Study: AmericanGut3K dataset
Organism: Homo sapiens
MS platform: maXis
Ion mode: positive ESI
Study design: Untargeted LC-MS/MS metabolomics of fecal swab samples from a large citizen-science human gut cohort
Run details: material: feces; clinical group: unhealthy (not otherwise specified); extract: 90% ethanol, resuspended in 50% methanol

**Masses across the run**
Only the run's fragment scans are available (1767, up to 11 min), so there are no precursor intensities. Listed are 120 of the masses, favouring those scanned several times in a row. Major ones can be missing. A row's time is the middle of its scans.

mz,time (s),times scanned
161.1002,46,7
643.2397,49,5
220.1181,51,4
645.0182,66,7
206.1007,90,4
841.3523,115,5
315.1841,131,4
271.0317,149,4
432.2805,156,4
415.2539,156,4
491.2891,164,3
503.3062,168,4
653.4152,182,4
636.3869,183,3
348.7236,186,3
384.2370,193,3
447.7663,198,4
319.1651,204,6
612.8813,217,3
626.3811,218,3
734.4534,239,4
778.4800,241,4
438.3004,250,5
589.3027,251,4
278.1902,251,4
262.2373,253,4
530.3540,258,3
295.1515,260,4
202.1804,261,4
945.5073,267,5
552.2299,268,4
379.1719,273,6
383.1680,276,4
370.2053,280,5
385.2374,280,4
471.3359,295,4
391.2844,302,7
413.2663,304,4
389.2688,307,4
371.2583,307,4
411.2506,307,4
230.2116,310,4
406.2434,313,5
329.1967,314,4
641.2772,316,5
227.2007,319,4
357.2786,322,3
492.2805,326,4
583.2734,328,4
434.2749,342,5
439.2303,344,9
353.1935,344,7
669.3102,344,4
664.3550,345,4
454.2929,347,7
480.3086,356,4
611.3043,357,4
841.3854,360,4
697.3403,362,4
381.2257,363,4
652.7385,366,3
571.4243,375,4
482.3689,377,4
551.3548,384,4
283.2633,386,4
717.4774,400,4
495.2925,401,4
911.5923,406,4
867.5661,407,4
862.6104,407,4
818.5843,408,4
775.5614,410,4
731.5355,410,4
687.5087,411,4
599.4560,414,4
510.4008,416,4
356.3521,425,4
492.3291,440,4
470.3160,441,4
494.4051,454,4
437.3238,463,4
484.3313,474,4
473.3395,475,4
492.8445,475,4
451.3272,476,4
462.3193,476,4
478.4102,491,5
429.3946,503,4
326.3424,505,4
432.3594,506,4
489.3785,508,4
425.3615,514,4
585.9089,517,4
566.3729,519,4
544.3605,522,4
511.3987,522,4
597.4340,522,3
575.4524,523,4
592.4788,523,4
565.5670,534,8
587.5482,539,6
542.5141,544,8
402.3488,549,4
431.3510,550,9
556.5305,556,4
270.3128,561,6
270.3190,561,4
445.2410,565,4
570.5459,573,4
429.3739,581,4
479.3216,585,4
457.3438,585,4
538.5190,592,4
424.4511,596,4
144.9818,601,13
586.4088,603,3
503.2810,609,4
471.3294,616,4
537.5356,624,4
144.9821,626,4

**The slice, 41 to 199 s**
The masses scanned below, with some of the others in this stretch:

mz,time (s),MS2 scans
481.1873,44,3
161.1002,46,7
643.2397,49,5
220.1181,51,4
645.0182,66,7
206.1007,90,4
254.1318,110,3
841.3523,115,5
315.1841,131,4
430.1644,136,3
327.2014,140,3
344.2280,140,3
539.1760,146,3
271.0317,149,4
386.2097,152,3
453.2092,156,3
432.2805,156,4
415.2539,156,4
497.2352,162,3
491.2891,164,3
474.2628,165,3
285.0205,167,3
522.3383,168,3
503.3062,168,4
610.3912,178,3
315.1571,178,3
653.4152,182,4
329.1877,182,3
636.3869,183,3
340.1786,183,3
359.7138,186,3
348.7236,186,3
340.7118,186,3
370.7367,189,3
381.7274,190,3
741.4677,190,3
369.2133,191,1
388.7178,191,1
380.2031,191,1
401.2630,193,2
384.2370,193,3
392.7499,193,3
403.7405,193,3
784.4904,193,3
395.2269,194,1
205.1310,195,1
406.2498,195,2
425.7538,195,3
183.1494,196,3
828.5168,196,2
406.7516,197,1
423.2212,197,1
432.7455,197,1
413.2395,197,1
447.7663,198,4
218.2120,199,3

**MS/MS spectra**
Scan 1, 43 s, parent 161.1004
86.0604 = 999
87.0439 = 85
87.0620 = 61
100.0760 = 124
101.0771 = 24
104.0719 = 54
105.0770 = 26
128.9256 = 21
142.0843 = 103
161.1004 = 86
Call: Tentative composition C8H17OS+. This scan alone may not settle the call. Much of the strong signal is not assigned to this ion.

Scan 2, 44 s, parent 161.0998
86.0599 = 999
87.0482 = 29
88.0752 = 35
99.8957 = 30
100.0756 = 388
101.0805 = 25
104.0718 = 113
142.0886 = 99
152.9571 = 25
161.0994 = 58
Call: Tentative composition C8H17OS+. This scan alone may not settle the call. Much of the strong signal is not assigned to this ion.

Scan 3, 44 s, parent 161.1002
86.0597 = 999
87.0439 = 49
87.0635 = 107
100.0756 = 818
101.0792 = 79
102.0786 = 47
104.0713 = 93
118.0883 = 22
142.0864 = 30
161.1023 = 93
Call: Tentative composition C8H17OS+. This scan alone may not settle the call. Much of the strong signal is not assigned to this ion.

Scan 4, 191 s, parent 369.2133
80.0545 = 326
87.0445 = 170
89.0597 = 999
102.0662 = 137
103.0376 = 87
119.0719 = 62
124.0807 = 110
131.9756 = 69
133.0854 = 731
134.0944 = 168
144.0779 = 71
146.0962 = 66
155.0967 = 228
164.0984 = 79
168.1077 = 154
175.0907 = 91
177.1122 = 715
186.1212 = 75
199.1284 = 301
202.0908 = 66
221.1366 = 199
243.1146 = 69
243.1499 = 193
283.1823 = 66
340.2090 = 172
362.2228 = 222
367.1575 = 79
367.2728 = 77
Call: Likely magnesium adduct ion: MgC15H36NO5Cl+.

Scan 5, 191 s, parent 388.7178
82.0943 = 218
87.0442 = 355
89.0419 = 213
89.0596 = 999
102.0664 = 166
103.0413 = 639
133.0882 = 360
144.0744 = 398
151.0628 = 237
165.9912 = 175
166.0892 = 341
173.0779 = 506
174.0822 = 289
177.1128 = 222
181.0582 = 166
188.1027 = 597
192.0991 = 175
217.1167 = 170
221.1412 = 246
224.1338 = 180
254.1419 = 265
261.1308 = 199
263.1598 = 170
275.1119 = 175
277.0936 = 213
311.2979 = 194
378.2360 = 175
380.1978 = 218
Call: Fragments with one fitting formula: 89.0596 C4H9O2+, 87.0442 C4H7O2+. Formula: undetermined. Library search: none.

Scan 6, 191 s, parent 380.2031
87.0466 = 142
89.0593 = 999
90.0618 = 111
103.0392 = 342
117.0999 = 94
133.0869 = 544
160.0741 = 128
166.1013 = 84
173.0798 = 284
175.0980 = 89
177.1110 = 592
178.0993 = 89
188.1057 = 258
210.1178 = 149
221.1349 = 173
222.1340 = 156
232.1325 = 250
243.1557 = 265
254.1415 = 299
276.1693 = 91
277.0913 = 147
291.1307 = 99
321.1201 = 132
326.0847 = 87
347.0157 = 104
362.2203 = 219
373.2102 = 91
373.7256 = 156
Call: Fragments with one fitting formula: 103.0392 C4H7O3+, 89.0593 C4H9O2+. Formula: undetermined. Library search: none.

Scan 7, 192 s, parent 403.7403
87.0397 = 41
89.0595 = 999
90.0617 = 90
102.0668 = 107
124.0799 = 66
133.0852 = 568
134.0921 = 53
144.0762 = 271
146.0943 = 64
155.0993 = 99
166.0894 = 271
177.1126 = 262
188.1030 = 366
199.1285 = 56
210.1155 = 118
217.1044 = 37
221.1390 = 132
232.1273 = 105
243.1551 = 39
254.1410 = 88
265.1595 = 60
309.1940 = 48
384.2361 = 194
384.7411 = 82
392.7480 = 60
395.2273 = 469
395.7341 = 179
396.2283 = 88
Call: Fragments with one fitting formula: 144.0762 C5H10N3O2+, 89.0595 C4H9O2+. Formula: undetermined. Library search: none.

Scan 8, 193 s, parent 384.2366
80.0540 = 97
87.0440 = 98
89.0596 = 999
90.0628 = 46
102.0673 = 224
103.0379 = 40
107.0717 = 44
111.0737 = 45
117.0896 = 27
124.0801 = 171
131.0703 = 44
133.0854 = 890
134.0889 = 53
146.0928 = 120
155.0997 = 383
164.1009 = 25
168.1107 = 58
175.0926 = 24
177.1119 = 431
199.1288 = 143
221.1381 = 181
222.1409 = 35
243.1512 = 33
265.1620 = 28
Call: Tentative composition C20H34NO6+. This scan alone may not settle the call.

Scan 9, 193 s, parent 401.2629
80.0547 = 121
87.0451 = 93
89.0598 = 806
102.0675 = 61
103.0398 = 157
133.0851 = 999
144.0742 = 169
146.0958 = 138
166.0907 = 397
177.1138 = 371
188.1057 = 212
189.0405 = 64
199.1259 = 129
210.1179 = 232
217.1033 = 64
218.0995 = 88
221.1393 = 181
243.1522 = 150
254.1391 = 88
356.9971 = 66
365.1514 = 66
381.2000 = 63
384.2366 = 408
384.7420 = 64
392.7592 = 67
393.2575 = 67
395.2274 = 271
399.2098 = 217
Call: Losses from the precursor: NH3 to 384.2366. Tentative composition C20H37N2O6+. This scan alone may not settle the call.

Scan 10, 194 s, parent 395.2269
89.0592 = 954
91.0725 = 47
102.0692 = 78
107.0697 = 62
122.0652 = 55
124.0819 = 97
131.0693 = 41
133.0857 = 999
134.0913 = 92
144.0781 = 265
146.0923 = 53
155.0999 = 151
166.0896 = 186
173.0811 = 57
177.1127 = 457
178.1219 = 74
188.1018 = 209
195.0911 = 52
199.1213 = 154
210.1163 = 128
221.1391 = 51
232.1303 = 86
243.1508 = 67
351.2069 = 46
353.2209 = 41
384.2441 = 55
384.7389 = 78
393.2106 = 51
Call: Tentative composition C18H35O9+. This ion alone may not settle the call.

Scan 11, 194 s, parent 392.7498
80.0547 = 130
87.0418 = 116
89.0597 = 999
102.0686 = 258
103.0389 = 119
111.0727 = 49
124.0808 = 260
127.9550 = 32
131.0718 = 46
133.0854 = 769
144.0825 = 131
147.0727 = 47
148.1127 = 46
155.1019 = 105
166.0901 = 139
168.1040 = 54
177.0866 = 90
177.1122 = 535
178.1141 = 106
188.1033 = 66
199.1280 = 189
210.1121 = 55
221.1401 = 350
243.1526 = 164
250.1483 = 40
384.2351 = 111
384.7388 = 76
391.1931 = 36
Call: Fragments with one fitting formula: 103.0389 C4H7O3+, 89.0597 C4H9O2+. Formula: undetermined. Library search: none.

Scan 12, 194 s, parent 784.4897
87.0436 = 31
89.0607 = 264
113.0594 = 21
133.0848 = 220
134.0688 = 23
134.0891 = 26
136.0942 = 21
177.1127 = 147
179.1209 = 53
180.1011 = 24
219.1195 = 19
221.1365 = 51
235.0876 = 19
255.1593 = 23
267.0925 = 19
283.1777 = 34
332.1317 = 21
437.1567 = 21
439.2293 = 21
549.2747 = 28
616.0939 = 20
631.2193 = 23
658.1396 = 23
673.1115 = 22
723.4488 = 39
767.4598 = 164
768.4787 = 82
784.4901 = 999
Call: Losses from the precursor: NH3 to 767.4598. Tentative composition C34H74NO18+. Class: Organooxygen compounds.

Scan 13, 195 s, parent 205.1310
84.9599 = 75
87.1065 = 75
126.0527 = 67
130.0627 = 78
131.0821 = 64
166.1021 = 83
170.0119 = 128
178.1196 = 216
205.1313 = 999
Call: Losses from the precursor: HCN to 178.1196. Ion formula C10H18N2NaO+; adduct and structure open. This scan alone may not settle the call.

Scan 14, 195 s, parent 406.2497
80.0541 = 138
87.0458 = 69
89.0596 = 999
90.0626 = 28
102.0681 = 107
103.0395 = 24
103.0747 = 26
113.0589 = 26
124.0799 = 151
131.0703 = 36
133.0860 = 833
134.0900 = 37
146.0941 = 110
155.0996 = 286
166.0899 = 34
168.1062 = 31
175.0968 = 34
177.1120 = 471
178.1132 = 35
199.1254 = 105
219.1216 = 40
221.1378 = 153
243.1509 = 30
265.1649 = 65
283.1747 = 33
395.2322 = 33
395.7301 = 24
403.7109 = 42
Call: Fragments with one fitting formula: 133.0860 C6H13O3+, 89.0596 C4H9O2+. Formula: undetermined. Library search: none.

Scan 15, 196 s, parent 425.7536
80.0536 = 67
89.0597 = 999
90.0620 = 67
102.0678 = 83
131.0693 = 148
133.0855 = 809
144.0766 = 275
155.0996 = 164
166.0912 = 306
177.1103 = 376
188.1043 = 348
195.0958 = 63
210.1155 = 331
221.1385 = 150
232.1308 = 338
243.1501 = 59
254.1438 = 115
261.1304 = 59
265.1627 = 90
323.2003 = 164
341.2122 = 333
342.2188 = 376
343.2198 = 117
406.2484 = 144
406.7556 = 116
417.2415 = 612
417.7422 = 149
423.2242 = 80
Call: Fragments with one fitting formula: 89.0597 C4H9O2+. Formula: undetermined. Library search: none.

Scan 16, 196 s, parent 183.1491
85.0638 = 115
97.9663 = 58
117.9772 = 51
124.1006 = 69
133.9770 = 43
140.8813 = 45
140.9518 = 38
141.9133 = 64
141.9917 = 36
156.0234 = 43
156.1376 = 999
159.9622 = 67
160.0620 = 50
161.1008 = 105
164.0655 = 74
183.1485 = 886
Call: Losses from the precursor: HCN to 156.1376. C10H19N2O+; most likely C10H18N2O as [M+H]+. No structure assigned.

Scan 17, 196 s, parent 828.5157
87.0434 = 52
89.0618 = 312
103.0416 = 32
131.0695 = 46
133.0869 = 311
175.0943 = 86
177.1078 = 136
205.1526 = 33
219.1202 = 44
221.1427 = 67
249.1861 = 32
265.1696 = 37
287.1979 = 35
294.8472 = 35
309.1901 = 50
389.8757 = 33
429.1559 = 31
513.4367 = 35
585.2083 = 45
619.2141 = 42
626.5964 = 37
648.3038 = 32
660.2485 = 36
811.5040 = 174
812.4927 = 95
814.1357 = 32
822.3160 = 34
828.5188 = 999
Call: Tentative composition C36H78NO19+. This scan alone may not settle the call.

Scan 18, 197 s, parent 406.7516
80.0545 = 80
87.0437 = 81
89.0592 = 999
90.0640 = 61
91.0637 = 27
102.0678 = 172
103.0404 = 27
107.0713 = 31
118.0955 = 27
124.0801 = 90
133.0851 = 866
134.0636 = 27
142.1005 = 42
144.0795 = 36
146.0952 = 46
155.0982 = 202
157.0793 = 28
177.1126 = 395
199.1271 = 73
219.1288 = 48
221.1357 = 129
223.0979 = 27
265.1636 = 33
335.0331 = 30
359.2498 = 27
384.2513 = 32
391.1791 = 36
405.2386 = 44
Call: Fragments with one fitting formula: 89.0592 C4H9O2+, 87.0437 C4H7O2+. Formula: undetermined. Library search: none.

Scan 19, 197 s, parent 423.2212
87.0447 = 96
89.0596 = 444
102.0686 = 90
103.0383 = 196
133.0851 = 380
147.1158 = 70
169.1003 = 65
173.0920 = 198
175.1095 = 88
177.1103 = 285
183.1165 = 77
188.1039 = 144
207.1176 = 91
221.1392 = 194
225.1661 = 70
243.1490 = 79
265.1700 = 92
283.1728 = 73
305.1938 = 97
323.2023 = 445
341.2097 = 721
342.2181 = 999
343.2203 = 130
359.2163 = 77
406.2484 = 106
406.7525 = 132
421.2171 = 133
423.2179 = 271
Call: Fragments with one fitting formula: 169.1003 C13H13+, 147.1158 C11H15+, 103.0383 C4H7O3+, 89.0596 C4H9O2+, 87.0447 C4H7O2+. Formula: undetermined. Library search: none.

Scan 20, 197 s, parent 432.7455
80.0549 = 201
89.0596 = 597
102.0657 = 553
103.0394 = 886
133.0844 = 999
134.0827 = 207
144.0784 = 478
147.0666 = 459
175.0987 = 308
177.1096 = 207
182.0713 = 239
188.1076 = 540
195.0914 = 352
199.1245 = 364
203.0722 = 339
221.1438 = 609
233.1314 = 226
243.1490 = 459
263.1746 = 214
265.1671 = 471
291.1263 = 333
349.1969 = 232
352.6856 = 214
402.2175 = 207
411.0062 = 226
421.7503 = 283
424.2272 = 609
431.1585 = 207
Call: Fragments with one fitting formula: 103.0394 C4H7O3+, 89.0596 C4H9O2+. Formula: undetermined. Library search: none.

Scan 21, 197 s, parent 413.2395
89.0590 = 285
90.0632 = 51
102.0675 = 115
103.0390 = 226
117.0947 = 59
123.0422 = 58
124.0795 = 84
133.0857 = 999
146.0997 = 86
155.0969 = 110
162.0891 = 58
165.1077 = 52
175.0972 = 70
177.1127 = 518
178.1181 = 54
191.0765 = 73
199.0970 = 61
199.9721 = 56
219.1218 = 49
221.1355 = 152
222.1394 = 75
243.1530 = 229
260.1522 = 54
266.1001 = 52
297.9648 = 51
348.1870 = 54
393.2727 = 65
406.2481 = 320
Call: Likely magnesium adduct ion: MgC15H39N3O6S+.

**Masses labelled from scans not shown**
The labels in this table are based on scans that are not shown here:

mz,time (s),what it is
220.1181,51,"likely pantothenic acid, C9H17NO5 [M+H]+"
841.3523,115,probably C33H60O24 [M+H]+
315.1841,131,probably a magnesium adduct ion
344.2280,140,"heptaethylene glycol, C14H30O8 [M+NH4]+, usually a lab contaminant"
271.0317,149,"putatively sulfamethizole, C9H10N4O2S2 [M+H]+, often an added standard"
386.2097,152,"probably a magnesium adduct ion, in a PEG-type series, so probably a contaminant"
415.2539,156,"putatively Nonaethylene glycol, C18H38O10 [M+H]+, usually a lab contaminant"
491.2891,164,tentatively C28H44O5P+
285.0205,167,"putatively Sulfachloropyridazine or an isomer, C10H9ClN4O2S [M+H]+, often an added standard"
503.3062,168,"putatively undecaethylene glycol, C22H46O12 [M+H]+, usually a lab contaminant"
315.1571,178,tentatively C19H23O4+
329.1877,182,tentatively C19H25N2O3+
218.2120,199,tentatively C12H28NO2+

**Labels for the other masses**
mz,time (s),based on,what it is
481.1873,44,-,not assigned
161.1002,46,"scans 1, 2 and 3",tentatively C8H17OS+ (the spectrum may be mixed)
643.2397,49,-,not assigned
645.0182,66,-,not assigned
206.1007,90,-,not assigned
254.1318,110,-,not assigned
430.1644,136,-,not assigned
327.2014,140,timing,"probably [M+H]+ of the molecule that gives 344.2280 (heptaethylene glycol), usually a lab contaminant"
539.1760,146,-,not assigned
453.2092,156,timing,"probably [M+K]+ of the molecule that gives 415.2539 (putatively Nonaethylene glycol), usually a lab contaminant"
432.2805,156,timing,"probably [M+NH4]+ of the molecule that gives 415.2539 (putatively Nonaethylene glycol), usually a lab contaminant"
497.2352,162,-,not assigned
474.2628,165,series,"likely a PEG-type polymer or detergent, one of a series 44.026 Da apart in neutral mass"
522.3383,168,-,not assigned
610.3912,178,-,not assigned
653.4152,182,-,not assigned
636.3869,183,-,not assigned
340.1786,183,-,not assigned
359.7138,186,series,"likely a PEG-type polymer or detergent, one of a series 44.026 Da apart in neutral mass"
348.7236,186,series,"likely a PEG-type polymer or detergent, one of a series 44.026 Da apart in neutral mass"
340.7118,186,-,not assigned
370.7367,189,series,"likely a PEG-type polymer or detergent, one of a series 44.026 Da apart in neutral mass"
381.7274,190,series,"likely a PEG-type polymer or detergent, one of a series 44.026 Da apart in neutral mass"
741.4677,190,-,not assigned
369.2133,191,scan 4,probably a magnesium adduct ion
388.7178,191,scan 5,not assigned
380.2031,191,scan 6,not assigned
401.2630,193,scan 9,tentatively C20H37N2O6+
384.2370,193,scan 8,tentatively C20H34NO6+
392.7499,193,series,"likely a PEG-type polymer or detergent, one of a series 44.026 Da apart in neutral mass"
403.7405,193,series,"likely a PEG-type polymer or detergent, one of a series 44.026 Da apart in neutral mass"
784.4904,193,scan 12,tentatively C34H74NO18+
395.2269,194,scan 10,tentatively C18H35O9+
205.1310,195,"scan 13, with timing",probably [M+Na]+ of the molecule that gives 183.1494 (C10H18N2O)
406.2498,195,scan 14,not assigned
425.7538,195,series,"likely a PEG-type polymer or detergent, one of a series 44.026 Da apart in neutral mass"
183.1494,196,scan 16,probably C10H18N2O [M+H]+
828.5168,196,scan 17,tentatively C36H78NO19+
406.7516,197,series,"likely a PEG-type polymer or detergent, one of a series 44.026 Da apart in neutral mass"
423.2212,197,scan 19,not assigned
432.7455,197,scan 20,not assigned
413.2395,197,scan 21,probably a magnesium adduct ion
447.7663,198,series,"likely a PEG-type polymer or detergent, one of a series 44.026 Da apart in neutral mass"

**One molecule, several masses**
- At 140 s, 2 masses probably come from one molecule, heptaethylene glycol (C14H30O8), usually a lab contaminant: 344.2280 [M+NH4]+ and 327.2014 [M+H]+.
- At 156 s, 3 masses probably come from one molecule, putatively Nonaethylene glycol (C18H38O10), usually a lab contaminant: 415.2539 [M+H]+, 432.2805 [M+NH4]+ and 453.2092 [M+K]+.
- At 196 s, 2 masses probably come from one molecule, C10H18N2O: 183.1494 [M+H]+ and 205.1310 [M+Na]+.